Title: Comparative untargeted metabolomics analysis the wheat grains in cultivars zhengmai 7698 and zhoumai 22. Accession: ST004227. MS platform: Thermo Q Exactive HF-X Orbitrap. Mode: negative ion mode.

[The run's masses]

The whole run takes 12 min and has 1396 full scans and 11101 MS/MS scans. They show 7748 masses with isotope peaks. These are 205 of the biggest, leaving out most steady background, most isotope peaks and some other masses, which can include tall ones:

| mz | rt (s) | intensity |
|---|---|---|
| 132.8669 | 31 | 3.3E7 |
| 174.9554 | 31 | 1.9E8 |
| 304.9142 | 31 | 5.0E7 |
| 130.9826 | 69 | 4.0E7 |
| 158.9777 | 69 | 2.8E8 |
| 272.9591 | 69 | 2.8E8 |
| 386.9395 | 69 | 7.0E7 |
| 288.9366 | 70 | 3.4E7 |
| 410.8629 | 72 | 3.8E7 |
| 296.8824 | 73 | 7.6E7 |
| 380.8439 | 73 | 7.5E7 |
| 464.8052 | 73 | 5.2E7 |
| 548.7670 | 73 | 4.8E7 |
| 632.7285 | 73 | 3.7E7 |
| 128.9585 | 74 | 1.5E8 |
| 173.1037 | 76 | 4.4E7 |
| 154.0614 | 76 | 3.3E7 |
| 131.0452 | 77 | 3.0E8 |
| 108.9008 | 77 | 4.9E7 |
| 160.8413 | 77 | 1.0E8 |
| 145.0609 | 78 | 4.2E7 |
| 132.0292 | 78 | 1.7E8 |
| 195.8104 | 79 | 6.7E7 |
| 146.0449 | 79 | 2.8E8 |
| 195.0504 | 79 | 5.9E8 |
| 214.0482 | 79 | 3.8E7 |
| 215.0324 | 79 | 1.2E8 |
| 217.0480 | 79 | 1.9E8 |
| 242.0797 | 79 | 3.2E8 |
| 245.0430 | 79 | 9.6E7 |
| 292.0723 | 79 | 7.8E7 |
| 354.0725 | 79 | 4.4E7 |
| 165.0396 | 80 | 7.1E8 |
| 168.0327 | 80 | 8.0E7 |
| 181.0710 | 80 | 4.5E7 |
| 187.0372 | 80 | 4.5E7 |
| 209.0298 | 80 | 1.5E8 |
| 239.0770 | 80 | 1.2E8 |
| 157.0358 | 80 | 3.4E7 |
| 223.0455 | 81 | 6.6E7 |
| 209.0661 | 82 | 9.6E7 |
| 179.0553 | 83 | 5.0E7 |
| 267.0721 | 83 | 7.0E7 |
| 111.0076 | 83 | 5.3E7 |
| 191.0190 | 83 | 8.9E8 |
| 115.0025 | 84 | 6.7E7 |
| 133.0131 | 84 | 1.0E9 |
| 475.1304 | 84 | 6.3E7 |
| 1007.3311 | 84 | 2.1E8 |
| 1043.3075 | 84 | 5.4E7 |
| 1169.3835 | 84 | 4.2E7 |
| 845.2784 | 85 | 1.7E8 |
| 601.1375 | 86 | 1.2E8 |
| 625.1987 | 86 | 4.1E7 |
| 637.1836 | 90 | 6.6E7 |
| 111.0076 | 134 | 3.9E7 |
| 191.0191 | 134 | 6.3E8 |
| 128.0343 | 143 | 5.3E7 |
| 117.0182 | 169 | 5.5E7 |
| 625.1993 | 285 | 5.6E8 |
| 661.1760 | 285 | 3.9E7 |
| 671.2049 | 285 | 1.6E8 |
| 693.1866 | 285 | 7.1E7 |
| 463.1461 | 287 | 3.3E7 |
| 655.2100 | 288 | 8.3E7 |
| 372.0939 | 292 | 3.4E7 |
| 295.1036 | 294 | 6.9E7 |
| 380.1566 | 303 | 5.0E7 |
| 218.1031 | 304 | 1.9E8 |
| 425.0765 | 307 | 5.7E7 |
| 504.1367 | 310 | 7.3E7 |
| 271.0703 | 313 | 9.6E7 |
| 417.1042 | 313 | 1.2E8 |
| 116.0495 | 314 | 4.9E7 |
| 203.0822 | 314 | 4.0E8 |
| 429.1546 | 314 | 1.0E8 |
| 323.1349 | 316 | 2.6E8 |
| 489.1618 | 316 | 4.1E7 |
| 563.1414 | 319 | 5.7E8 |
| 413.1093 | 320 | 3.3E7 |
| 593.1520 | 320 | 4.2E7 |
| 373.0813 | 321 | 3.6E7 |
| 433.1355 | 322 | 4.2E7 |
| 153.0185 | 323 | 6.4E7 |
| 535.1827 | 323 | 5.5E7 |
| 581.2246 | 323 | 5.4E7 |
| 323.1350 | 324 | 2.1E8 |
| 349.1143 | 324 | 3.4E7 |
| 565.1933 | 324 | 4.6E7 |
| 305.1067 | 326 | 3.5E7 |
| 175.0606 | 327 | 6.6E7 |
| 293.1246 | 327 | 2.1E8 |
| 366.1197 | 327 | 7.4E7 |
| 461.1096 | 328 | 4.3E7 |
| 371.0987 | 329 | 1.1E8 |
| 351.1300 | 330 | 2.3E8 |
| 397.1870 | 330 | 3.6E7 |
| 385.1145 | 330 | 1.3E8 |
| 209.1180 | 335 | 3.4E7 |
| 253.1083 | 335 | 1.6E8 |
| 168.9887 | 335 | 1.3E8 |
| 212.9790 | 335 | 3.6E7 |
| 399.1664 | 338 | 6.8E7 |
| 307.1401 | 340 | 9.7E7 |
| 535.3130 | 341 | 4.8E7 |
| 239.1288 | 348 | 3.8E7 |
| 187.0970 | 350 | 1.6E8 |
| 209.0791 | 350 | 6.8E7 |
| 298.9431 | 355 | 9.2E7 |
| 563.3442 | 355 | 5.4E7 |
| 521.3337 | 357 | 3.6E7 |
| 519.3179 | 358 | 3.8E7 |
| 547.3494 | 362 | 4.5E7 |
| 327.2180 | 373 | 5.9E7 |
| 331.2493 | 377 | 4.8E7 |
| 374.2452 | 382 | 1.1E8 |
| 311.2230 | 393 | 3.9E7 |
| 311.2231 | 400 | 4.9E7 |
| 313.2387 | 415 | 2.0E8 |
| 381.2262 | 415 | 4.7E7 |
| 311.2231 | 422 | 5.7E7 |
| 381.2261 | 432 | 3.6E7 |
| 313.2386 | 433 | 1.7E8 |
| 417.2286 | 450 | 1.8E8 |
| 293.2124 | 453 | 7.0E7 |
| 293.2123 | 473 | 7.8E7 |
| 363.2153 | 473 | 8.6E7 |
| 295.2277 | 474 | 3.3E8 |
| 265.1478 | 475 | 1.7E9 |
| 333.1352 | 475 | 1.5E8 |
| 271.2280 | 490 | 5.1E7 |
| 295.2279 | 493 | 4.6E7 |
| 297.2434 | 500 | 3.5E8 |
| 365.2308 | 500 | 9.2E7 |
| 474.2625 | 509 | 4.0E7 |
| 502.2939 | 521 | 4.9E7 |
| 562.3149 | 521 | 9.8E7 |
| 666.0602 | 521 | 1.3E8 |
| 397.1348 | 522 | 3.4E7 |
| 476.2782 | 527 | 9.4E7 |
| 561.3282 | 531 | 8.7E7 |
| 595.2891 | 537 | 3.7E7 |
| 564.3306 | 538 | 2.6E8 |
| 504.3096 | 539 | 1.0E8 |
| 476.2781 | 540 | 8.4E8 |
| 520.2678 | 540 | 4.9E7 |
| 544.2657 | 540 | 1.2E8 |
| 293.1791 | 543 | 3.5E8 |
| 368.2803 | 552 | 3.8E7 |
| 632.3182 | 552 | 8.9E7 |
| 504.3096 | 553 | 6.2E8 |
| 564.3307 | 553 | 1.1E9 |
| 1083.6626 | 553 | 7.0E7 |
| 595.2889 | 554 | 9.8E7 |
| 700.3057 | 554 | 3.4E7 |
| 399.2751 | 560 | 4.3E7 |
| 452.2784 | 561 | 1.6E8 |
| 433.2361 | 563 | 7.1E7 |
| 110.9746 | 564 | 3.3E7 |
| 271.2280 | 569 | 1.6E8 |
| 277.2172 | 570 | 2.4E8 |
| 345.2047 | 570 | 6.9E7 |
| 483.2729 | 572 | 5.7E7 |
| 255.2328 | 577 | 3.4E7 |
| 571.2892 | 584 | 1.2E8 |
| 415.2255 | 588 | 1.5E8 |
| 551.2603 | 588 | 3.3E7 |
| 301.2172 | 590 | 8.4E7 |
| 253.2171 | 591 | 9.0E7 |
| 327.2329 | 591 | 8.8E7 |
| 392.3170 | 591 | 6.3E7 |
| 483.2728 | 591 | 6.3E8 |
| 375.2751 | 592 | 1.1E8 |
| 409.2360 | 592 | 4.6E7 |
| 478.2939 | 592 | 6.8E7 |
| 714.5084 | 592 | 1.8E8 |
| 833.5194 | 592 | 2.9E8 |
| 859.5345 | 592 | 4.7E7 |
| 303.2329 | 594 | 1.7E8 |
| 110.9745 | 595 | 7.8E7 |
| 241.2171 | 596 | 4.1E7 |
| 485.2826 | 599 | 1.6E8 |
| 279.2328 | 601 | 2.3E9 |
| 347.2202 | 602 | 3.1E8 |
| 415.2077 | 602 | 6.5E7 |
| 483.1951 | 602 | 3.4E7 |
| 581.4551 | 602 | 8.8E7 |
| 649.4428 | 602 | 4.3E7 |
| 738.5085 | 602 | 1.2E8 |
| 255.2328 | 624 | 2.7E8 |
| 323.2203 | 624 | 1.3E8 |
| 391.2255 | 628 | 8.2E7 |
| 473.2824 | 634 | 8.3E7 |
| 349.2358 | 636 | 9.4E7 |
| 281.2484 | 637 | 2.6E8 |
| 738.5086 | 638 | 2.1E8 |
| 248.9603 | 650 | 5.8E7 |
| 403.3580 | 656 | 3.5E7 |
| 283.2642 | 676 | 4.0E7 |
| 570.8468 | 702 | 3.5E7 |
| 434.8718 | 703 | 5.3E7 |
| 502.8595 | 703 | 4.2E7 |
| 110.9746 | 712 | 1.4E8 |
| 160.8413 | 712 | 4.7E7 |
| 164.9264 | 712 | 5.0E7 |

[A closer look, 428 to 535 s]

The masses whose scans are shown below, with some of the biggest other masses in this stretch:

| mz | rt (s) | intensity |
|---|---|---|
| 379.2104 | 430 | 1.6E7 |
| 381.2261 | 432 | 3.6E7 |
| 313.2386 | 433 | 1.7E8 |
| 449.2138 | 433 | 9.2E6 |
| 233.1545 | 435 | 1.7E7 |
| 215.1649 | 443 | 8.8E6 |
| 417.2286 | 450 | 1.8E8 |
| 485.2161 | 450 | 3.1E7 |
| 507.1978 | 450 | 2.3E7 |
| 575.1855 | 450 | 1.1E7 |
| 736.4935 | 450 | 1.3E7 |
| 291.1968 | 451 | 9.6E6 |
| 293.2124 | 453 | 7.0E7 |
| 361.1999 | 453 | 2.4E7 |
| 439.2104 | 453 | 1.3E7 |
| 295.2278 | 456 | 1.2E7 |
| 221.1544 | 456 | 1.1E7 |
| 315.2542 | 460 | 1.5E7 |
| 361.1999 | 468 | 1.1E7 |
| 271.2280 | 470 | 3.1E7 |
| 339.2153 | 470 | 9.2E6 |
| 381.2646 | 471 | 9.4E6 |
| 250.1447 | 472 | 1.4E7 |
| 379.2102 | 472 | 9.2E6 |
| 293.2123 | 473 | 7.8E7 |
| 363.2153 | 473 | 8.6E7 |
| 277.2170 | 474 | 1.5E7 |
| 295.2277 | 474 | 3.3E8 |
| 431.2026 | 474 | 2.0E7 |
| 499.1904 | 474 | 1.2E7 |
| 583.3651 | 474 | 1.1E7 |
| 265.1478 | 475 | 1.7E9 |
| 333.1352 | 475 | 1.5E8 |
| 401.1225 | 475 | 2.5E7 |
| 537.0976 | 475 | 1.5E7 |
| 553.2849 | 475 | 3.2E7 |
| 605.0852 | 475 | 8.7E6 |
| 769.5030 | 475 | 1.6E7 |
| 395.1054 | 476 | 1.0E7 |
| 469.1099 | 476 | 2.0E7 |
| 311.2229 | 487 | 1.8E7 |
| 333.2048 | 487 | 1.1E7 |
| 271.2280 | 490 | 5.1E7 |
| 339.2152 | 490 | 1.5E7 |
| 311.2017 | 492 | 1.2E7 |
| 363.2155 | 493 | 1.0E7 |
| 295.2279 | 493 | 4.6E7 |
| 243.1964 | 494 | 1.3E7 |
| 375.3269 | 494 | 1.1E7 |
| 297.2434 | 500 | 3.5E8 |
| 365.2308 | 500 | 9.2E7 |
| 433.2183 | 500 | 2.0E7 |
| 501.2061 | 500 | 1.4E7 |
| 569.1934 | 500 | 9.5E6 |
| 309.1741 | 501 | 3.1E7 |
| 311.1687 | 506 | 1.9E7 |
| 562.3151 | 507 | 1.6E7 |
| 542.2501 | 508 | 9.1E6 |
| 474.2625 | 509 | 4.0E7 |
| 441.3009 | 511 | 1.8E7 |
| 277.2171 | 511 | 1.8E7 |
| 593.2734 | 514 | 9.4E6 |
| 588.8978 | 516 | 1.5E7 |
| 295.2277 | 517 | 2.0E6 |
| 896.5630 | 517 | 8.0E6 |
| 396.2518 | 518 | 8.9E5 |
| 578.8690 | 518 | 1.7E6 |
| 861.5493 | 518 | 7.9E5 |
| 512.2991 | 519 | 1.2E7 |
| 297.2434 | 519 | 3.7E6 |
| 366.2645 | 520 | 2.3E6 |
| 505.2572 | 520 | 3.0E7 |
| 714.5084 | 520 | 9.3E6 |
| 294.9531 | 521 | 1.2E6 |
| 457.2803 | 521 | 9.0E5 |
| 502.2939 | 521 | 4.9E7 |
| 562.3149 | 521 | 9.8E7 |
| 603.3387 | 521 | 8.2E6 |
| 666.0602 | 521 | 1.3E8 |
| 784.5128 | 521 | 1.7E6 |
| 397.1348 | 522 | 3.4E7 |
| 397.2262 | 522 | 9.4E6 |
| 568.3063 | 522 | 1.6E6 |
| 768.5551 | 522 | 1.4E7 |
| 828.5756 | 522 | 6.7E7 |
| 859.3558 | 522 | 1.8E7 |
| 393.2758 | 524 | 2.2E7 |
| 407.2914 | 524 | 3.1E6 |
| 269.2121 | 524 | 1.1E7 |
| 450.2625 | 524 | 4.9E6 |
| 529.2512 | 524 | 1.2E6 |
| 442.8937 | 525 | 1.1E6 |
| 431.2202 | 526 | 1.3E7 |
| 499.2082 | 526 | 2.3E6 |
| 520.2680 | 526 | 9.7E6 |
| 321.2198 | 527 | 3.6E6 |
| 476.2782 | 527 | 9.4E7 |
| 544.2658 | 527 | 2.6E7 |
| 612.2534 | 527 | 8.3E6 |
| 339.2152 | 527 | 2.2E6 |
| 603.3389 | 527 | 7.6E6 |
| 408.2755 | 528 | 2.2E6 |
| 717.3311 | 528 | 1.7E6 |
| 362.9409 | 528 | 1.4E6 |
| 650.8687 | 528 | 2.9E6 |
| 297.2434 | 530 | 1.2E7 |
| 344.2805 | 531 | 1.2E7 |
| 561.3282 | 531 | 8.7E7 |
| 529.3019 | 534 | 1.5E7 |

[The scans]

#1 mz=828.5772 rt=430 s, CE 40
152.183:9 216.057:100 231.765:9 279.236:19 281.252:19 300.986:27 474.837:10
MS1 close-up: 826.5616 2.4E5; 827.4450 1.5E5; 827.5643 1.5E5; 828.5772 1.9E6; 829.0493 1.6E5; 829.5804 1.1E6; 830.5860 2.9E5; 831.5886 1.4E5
Likely the lipid PC 36:3 (C44H82NO8P, [M+HCOO]-). Confidence 0.75.

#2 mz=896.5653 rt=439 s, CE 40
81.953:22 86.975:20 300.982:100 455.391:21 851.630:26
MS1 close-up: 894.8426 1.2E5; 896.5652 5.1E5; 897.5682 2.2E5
Elutes with scan 1, and the two masses fit one molecule, C44H82NO8P, as [M+HCOO]- there and [M+HCOO+HCOONa]- here. That would make the ion C46H84NNaO12P-.

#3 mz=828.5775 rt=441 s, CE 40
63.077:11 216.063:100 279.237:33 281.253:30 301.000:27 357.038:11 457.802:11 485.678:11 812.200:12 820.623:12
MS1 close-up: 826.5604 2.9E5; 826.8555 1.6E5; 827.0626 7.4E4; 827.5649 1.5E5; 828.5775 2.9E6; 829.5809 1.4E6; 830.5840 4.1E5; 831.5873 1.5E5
Likely the lipid PC 36:3 (C44H82NO8P, [M+HCOO]-).

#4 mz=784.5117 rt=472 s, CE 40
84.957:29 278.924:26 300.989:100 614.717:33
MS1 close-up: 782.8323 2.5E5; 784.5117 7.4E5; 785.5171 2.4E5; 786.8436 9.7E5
Best ion formula, uncertain: C42H75NO10P-. This scan alone may not settle the call. Confidence 0.83.

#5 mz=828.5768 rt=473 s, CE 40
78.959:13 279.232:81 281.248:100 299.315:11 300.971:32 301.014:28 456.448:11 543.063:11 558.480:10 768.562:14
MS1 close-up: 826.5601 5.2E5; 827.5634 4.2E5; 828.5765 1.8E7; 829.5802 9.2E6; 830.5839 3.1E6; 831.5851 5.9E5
Ion formula C45H83NO10P-; adduct and structure open.

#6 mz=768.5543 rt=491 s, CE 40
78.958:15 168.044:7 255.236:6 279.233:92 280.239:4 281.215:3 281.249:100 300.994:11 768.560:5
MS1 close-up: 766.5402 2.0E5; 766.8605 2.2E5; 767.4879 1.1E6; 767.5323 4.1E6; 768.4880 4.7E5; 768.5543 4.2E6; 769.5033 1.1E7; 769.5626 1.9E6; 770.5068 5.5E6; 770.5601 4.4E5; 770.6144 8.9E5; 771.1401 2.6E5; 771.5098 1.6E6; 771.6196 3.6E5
Best ion formula, uncertain: C43H79NO8P-. This ion alone may not settle the call.

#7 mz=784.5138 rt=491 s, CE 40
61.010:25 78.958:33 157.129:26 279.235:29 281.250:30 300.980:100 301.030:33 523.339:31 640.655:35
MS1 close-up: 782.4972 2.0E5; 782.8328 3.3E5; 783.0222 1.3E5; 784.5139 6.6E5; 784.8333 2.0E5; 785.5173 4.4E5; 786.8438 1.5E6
Best ion formula, uncertain: C42H75NO10P-.

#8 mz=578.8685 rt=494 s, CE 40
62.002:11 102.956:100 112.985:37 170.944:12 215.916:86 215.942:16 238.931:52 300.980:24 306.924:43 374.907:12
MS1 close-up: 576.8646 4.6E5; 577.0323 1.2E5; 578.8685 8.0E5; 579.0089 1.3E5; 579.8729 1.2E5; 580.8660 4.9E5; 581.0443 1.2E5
Likely inorganic or metal-containing ion. Confidence 0.80.

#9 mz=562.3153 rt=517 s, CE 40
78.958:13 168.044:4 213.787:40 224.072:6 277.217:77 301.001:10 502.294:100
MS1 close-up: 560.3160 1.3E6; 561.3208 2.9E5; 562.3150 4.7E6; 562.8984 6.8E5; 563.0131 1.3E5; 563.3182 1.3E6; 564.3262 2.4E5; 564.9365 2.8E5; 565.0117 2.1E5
Best ion formula, uncertain: C27H49NO9P-. This scan alone may not settle the call.

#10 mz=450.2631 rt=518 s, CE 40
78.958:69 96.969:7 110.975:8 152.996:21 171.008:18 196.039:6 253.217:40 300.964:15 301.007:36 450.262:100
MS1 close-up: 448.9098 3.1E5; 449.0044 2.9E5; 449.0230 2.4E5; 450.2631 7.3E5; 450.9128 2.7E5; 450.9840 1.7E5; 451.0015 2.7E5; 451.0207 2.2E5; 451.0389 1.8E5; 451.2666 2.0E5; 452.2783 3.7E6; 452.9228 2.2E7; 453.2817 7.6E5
A weak lead: LPE 16:1, C21H42NO7P, [M-H]-. Confidence 0.56.
Peak formulas, by exact mass: 450.262: C21H41NO7P- precursor | 253.217: C16H29O2- | 96.969: H2O4P- | 78.958: O3P-

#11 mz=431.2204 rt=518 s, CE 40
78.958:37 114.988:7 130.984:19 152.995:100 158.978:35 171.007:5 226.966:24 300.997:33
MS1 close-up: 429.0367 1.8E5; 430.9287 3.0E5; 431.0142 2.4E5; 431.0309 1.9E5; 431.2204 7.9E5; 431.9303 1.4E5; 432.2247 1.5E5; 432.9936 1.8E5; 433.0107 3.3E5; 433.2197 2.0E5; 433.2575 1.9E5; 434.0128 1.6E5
A weak lead: LPA 18:3, C21H37O7P, [M-H]-. Confidence 0.57. The spectrum may be mixed.
Peak formulas, by exact mass: 152.995: C3H6O5P- | 78.958: O3P-

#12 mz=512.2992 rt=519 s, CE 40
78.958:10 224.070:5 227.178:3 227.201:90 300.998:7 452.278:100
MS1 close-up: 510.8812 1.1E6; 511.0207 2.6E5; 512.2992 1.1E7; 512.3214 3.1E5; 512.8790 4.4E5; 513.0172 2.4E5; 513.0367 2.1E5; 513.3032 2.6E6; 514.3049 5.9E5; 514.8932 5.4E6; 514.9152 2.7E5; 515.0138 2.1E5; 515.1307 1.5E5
[M+HCOO]- of LPC 14:0, C22H46NO7P (rule-based lipid annotation).
Peak formulas, by exact mass: 224.070: C14H10NO2- | 78.958: O3P-

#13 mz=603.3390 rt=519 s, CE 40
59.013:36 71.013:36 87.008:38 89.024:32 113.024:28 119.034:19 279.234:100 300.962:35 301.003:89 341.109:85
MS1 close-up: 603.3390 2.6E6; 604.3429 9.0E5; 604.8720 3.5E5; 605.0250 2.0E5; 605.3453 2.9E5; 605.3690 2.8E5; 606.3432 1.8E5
Best ion formula, uncertain: C30H51O12-. This ion alone may not settle the call.

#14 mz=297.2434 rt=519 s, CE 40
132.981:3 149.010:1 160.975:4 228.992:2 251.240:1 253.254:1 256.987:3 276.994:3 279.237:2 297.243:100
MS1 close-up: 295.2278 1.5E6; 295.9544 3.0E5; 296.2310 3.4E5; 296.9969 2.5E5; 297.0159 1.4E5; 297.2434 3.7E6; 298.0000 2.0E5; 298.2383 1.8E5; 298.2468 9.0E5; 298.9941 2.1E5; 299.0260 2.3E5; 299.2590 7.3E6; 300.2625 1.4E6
Ion formula C18H33O3-; adduct and structure open. This scan alone may not settle the call.

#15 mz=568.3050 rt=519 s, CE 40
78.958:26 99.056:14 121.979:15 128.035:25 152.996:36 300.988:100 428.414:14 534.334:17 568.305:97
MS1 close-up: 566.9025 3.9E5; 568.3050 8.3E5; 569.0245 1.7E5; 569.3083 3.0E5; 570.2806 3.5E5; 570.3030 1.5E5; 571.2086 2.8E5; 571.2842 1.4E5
Formula: undetermined. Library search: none.

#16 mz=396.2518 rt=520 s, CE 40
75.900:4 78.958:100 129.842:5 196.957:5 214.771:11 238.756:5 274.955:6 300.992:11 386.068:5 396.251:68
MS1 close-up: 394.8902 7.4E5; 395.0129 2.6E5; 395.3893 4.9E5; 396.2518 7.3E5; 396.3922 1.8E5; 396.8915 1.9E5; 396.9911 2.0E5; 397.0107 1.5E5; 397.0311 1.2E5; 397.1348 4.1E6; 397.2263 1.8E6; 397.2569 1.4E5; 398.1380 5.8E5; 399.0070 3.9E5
Likely formula C18H40NO6P ([M-H]-, ion C18H39NO6P-). This scan alone may not settle the call. Confidence 0.88.
Peak formulas, by exact mass: 396.251: C18H39NO6P- precursor | 78.958: O3P-

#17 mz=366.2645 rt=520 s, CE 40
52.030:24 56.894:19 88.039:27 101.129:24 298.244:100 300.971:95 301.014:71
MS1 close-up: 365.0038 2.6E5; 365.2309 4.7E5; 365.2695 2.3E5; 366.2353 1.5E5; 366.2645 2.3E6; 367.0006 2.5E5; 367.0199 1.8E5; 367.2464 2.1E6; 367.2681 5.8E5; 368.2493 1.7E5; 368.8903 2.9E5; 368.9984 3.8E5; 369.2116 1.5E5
Best ion formula, uncertain: C19H37NNaO4-. This ion alone may not settle the call. Much of the strong signal is not assigned to this ion.

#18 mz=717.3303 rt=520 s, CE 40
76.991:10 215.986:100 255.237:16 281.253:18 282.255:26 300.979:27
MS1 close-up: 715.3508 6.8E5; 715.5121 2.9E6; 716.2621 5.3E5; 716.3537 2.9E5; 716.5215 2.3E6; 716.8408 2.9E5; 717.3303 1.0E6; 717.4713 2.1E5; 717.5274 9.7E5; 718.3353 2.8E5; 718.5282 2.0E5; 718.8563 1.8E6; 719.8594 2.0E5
Best ion formula, uncertain: C32H52F3O14-. This ion alone may not settle the call. Confidence 0.74. The spectrum may be mixed.
Peak formulas, by exact mass: 300.979: C8H4F3O9-

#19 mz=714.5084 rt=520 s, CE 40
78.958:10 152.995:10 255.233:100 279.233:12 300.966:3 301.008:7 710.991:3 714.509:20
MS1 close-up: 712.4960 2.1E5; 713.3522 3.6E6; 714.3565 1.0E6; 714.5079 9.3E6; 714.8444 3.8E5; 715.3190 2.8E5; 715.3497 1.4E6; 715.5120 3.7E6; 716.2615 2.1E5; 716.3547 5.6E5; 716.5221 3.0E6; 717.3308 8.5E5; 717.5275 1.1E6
Ion formula C39H73NO8P-; adduct and structure open. This scan alone may not settle the call.

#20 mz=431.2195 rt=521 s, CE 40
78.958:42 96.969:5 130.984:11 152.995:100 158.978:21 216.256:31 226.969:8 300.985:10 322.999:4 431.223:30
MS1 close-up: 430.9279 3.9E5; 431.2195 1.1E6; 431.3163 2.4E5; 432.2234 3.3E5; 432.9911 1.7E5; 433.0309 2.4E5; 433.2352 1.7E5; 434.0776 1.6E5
A weak lead: LPA 18:3, C21H37O7P, [M-H]-. This scan alone may not settle the call. Confidence 0.54.
Peak formulas, by exact mass: 431.223: C21H36O7P- precursor | 152.995: C3H6O5P- | 96.969: H2O4P- | 78.958: O3P-

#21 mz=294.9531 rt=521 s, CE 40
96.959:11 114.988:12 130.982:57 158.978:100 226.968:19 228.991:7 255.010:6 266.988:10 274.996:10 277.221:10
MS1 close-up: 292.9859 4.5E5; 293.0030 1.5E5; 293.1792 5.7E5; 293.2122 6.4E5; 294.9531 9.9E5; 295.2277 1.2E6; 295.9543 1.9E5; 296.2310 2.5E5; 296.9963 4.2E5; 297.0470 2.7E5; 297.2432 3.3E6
Likely inorganic or metal-containing ion. Confidence 0.80. The spectrum may be mixed.

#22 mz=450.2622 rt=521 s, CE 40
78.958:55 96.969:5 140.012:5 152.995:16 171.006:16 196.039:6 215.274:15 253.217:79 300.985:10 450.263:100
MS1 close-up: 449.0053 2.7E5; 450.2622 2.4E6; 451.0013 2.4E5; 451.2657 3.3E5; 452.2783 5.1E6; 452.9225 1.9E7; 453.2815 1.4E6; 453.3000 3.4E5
lysophosphatidylethanolamine; LPE 16:1; C21H42NO7P; [M-H]-.
Peak formulas, by exact mass: 450.263: C21H41NO7P- precursor | 171.006: C3H8O6P- | 152.995: C3H6O5P- | 140.012: C2H7NO4P- | 96.969: H2O4P- | 78.958: O3P-

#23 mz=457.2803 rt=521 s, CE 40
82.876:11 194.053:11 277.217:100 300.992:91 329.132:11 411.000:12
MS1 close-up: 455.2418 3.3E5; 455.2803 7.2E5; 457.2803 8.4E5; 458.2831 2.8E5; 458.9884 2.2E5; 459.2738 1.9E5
Best ion formula, uncertain: C24H41O8-.

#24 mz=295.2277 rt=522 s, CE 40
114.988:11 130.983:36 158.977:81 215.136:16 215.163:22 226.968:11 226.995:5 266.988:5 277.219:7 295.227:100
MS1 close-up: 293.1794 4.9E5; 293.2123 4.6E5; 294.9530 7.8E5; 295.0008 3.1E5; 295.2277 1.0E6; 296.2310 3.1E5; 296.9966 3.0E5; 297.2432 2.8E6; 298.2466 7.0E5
Best ion formula, uncertain: C18H31O3-. Much of the strong signal is not assigned to this ion. The spectrum may be mixed.

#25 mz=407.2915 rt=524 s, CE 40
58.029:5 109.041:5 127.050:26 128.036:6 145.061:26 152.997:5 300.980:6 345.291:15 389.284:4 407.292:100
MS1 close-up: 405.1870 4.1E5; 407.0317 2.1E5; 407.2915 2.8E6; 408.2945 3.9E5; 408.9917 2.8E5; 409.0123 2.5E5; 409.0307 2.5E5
Formula: undetermined. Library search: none.

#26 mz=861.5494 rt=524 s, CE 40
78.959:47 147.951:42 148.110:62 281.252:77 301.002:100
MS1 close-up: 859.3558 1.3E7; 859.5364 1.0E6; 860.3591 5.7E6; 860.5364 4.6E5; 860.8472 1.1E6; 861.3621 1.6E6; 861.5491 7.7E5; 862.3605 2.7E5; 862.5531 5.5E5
Best ion formula, uncertain: C45H82O13P-. This scan alone may not settle the call. The spectrum may be mixed.

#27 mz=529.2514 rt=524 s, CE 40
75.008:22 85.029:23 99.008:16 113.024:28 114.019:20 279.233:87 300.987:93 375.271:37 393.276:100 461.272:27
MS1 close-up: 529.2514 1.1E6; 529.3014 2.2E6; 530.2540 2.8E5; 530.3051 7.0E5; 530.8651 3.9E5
Formula: undetermined. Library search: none. The spectrum may be mixed.

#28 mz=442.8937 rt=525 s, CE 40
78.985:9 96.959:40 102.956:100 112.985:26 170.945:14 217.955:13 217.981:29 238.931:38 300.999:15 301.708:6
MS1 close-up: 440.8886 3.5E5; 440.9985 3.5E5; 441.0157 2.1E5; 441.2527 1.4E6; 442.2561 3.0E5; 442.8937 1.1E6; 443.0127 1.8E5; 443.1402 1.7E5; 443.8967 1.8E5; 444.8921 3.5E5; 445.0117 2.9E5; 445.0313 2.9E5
Likely inorganic or metal-containing ion. Confidence 0.80.

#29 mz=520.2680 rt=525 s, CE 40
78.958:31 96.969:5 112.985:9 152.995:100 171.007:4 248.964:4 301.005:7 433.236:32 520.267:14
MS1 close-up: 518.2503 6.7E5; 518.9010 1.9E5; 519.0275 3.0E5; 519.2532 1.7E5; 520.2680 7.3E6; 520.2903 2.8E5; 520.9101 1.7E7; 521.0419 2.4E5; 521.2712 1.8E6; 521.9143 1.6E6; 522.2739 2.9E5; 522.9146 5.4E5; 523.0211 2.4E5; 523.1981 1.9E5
[M-H]- of C24H44NO9P. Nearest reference: LPS 18:2; the fit is partial. The chain is known only by its carbons and double bonds. Belongs to lysophosphatidylserine.
Peak formulas, by exact mass: 520.267: C24H43NO9P- precursor | 152.995: C3H6O5P- | 96.969: H2O4P- | 78.958: O3P-

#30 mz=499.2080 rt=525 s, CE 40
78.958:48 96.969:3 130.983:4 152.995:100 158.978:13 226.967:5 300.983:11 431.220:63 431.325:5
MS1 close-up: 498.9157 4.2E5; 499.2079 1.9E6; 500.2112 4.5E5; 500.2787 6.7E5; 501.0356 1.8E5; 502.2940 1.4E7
Appears at about the same time as scan 11, and together they fit one molecule, C21H37O7P, as [M-H]- there and [M-H+HCOONa]- here. So this ion is probably C22H37NaO9P-.
Peak formulas, by exact mass: 78.958: O3P-

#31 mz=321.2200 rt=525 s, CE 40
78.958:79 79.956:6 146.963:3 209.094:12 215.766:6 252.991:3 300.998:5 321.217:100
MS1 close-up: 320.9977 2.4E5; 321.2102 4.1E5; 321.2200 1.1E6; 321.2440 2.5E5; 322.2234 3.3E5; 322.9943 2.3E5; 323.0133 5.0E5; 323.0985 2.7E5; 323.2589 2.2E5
Formula candidates: C16H34O4P- 0.42. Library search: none.

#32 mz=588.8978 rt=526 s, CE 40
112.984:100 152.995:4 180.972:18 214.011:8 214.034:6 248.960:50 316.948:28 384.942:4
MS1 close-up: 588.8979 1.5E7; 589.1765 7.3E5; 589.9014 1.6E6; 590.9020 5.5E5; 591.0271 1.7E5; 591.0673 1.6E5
Likely inorganic or metal-containing ion. Confidence 0.80.

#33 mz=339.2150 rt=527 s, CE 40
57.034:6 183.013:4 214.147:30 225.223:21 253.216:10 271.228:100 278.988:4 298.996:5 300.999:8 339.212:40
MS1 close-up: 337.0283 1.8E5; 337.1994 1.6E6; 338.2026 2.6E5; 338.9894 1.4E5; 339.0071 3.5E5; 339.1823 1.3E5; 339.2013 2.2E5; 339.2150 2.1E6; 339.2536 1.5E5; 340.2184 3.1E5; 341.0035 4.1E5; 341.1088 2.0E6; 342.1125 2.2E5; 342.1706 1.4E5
Best ion formula, uncertain: C17H32NaO5-. This ion alone may not settle the call.

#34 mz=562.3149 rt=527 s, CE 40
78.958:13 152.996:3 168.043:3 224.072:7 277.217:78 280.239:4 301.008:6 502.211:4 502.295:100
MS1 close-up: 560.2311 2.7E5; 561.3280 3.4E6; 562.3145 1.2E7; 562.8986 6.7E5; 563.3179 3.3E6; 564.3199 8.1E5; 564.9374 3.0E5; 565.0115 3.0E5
Best ion formula, uncertain: C27H49NO9P-. This scan alone may not settle the call.

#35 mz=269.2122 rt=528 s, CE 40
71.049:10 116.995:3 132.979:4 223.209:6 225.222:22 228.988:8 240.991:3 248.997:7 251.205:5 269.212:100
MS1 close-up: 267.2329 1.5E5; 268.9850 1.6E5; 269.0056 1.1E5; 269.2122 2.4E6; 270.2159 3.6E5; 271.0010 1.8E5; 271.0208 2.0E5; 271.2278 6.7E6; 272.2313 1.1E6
Precursor loses CO2 to 225.222. Formula: undetermined. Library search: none.

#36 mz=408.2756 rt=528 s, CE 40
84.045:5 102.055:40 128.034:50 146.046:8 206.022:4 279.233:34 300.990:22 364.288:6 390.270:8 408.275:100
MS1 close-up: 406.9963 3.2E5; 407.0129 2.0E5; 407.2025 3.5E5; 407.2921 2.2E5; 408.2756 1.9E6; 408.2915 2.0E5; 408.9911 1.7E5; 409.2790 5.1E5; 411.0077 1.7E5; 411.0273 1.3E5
Formula: undetermined. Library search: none.

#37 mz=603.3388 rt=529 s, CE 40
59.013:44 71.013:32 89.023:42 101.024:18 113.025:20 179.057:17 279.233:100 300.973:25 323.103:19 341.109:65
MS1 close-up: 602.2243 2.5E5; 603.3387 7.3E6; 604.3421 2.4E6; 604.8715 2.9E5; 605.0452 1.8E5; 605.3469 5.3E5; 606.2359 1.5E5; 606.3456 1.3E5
Best ion formula, uncertain: C30H51O12-. This ion alone may not settle the call.

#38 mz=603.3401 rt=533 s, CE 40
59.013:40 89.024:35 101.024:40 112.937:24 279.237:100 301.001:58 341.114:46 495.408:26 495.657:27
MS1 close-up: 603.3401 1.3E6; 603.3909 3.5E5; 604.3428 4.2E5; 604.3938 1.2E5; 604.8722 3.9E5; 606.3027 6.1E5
Best ion formula, uncertain: C30H51O12-. Much of the strong signal is not assigned to this ion.

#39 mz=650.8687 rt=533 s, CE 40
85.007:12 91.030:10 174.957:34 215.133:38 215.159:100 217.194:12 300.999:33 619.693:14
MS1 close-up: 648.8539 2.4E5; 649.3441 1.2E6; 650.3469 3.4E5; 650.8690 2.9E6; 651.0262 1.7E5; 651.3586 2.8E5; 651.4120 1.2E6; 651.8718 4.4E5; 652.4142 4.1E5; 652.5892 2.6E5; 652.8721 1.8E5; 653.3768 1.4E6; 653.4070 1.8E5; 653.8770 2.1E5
Likely inorganic or metal-containing ion. This scan alone may not settle the call. Confidence 0.78.

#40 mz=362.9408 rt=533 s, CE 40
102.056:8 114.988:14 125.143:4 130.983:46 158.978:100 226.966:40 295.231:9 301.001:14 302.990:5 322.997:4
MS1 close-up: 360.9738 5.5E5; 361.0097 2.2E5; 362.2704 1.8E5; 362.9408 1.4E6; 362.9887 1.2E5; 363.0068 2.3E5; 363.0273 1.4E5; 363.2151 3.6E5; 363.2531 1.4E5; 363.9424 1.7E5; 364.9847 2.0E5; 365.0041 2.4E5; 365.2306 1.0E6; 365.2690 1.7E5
Likely inorganic or metal-containing ion. Confidence 0.80.

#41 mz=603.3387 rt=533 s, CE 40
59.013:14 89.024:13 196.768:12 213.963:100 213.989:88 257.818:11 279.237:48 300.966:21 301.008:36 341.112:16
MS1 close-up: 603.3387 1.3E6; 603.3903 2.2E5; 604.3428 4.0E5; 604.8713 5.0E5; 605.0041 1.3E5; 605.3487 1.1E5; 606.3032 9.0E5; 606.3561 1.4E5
Ion formula C30H51O12-; adduct and structure open. This scan alone may not settle the call. Much of the strong signal is not assigned to this ion.

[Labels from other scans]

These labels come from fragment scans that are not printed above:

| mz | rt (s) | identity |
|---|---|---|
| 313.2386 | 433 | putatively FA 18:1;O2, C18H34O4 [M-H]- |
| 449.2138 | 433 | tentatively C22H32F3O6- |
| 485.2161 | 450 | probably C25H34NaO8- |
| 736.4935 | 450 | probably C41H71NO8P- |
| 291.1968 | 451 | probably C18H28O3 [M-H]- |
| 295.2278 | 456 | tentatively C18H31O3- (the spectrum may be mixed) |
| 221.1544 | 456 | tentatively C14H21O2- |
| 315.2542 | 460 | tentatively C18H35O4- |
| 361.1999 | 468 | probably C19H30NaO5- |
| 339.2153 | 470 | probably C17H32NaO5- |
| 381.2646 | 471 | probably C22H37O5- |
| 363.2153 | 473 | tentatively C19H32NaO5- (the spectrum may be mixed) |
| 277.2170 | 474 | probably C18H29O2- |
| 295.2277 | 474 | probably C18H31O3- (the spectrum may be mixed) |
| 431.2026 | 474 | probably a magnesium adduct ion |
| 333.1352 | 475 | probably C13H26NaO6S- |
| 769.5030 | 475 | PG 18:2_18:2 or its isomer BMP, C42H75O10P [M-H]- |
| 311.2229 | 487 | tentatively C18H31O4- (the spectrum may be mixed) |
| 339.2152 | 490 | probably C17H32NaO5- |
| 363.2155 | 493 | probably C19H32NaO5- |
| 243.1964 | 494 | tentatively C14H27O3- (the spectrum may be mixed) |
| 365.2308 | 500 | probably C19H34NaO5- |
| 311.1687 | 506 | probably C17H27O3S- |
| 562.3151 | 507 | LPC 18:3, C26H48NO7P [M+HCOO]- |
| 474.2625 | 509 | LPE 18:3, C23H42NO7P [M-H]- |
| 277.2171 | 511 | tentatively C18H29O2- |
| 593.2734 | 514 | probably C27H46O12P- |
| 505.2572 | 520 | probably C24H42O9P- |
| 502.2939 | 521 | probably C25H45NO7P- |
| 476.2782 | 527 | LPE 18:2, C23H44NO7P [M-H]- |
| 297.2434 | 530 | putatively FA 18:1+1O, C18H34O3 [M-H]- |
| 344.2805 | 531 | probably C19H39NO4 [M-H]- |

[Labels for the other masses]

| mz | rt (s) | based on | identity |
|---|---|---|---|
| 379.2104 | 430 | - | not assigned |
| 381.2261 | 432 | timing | probably [M-H+HCOONa]- of the molecule that gives 313.2386 (putatively FA 18:1;O2) |
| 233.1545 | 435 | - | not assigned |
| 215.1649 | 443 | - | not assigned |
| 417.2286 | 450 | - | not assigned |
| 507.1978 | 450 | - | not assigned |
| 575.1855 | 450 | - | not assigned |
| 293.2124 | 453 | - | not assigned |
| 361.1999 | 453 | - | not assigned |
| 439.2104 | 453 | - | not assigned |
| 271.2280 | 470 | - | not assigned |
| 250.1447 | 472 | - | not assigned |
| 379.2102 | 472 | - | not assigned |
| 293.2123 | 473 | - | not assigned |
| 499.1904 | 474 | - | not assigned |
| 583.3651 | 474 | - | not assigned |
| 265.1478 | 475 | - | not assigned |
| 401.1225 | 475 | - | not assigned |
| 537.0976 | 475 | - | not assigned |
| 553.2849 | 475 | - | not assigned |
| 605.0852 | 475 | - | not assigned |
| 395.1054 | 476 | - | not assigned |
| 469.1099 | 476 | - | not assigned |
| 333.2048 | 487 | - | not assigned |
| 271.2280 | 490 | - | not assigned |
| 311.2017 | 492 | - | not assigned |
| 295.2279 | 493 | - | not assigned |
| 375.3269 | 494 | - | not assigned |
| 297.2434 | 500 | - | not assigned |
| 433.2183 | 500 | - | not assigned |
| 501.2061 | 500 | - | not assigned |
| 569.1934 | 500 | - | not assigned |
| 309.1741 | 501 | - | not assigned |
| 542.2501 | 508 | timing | probably [M-H+HCOONa]- of the molecule that gives 474.2625 (LPE 18:3) |
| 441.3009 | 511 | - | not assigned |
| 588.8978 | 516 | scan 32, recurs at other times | probably an inorganic or metal-containing ion (perhaps background, or a peak's tail) |
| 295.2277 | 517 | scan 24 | tentatively C18H31O3- (the spectrum may be mixed) |
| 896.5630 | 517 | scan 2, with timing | probably [M+HCOO+HCOONa]- of the molecule that gives 828.5756 (likely PC 36:3) |
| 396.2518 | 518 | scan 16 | probably C18H40NO6P [M-H]- |
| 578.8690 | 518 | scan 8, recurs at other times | probably an inorganic or metal-containing ion (perhaps background, or a peak's tail) |
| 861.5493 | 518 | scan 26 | tentatively C45H82O13P- (the spectrum may be mixed) |
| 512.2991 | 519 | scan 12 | LPC 14:0, C22H46NO7P [M+HCOO]- |
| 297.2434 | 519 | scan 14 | probably C18H33O3- |
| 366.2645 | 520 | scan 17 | tentatively C19H37NNaO4- (the spectrum may be mixed) |
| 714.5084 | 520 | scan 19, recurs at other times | probably C39H73NO8P- (perhaps background, or a peak's tail) |
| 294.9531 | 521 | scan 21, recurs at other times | probably an inorganic or metal-containing ion (perhaps background, or a peak's tail) |
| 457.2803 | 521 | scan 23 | tentatively C24H41O8- |
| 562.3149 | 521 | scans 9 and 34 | tentatively C27H49NO9P- |
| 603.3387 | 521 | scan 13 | tentatively C30H51O12- |
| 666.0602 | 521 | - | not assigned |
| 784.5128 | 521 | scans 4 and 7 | tentatively C42H75NO10P- |
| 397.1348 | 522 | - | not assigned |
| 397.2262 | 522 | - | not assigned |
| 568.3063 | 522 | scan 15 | not assigned |
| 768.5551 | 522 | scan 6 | tentatively C43H79NO8P- |
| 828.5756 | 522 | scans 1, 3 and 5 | likely PC 36:3, C44H82NO8P [M+HCOO]- |
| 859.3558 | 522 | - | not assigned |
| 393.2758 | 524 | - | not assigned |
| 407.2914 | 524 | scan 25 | not assigned |
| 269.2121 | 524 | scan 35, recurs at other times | not assigned (perhaps background, or a peak's tail) |
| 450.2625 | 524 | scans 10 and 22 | LPE 16:1, C21H42NO7P [M-H]- |
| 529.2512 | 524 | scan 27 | not assigned |
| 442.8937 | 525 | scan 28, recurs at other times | probably an inorganic or metal-containing ion (perhaps background, or a peak's tail) |
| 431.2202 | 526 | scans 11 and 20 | tentatively LPA 18:3, C21H37O7P [M-H]- (the spectrum may be mixed) |
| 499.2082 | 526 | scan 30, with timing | probably [M-H+HCOONa]- of the molecule that gives 431.2202 (tentatively LPA 18:3) |
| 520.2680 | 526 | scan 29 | tentatively LPS 18:2 or an isomer, C24H44NO9P [M-H]- |
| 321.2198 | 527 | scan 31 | not assigned |
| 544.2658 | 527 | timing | probably [M-H+HCOONa]- of the molecule that gives 476.2782 (LPE 18:2) |
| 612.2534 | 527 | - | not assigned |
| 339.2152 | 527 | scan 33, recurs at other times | tentatively C17H32NaO5- (perhaps background, or a peak's tail) |
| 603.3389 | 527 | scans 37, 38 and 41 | tentatively C30H51O12- |
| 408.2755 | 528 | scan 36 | not assigned |
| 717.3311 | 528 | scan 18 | tentatively C32H52F3O14- (the spectrum may be mixed) |
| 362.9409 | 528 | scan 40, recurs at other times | probably an inorganic or metal-containing ion (perhaps background, or a peak's tail) |
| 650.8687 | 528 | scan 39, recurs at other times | probably an inorganic or metal-containing ion (perhaps background, or a peak's tail) |
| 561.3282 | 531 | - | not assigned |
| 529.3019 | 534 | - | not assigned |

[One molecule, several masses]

- At 433 s, 2 masses probably come from one molecule, putatively FA 18:1;O2 (C18H34O4): 313.2386 [M-H]- and 381.2261 [M-H+HCOONa]-.
- At 509 s, 2 masses probably come from one molecule, LPE 18:3 (C23H42NO7P): 474.2625 [M-H]- and 542.2501 [M-H+HCOONa]-.
- At 522 s, 2 masses probably come from one molecule, likely PC 36:3 (C44H82NO8P): 828.5756 [M+HCOO]- and 896.5630 [M+HCOO+HCOONa]-.
- At 526 s, 2 masses probably come from one molecule, tentatively LPA 18:3 (C21H37O7P): 431.2202 [M-H]- and 499.2082 [M-H+HCOONa]-.
- At 527 s, 2 masses probably come from one molecule, LPE 18:2 (C23H44NO7P): 476.2782 [M-H]- and 544.2658 [M-H+HCOONa]-.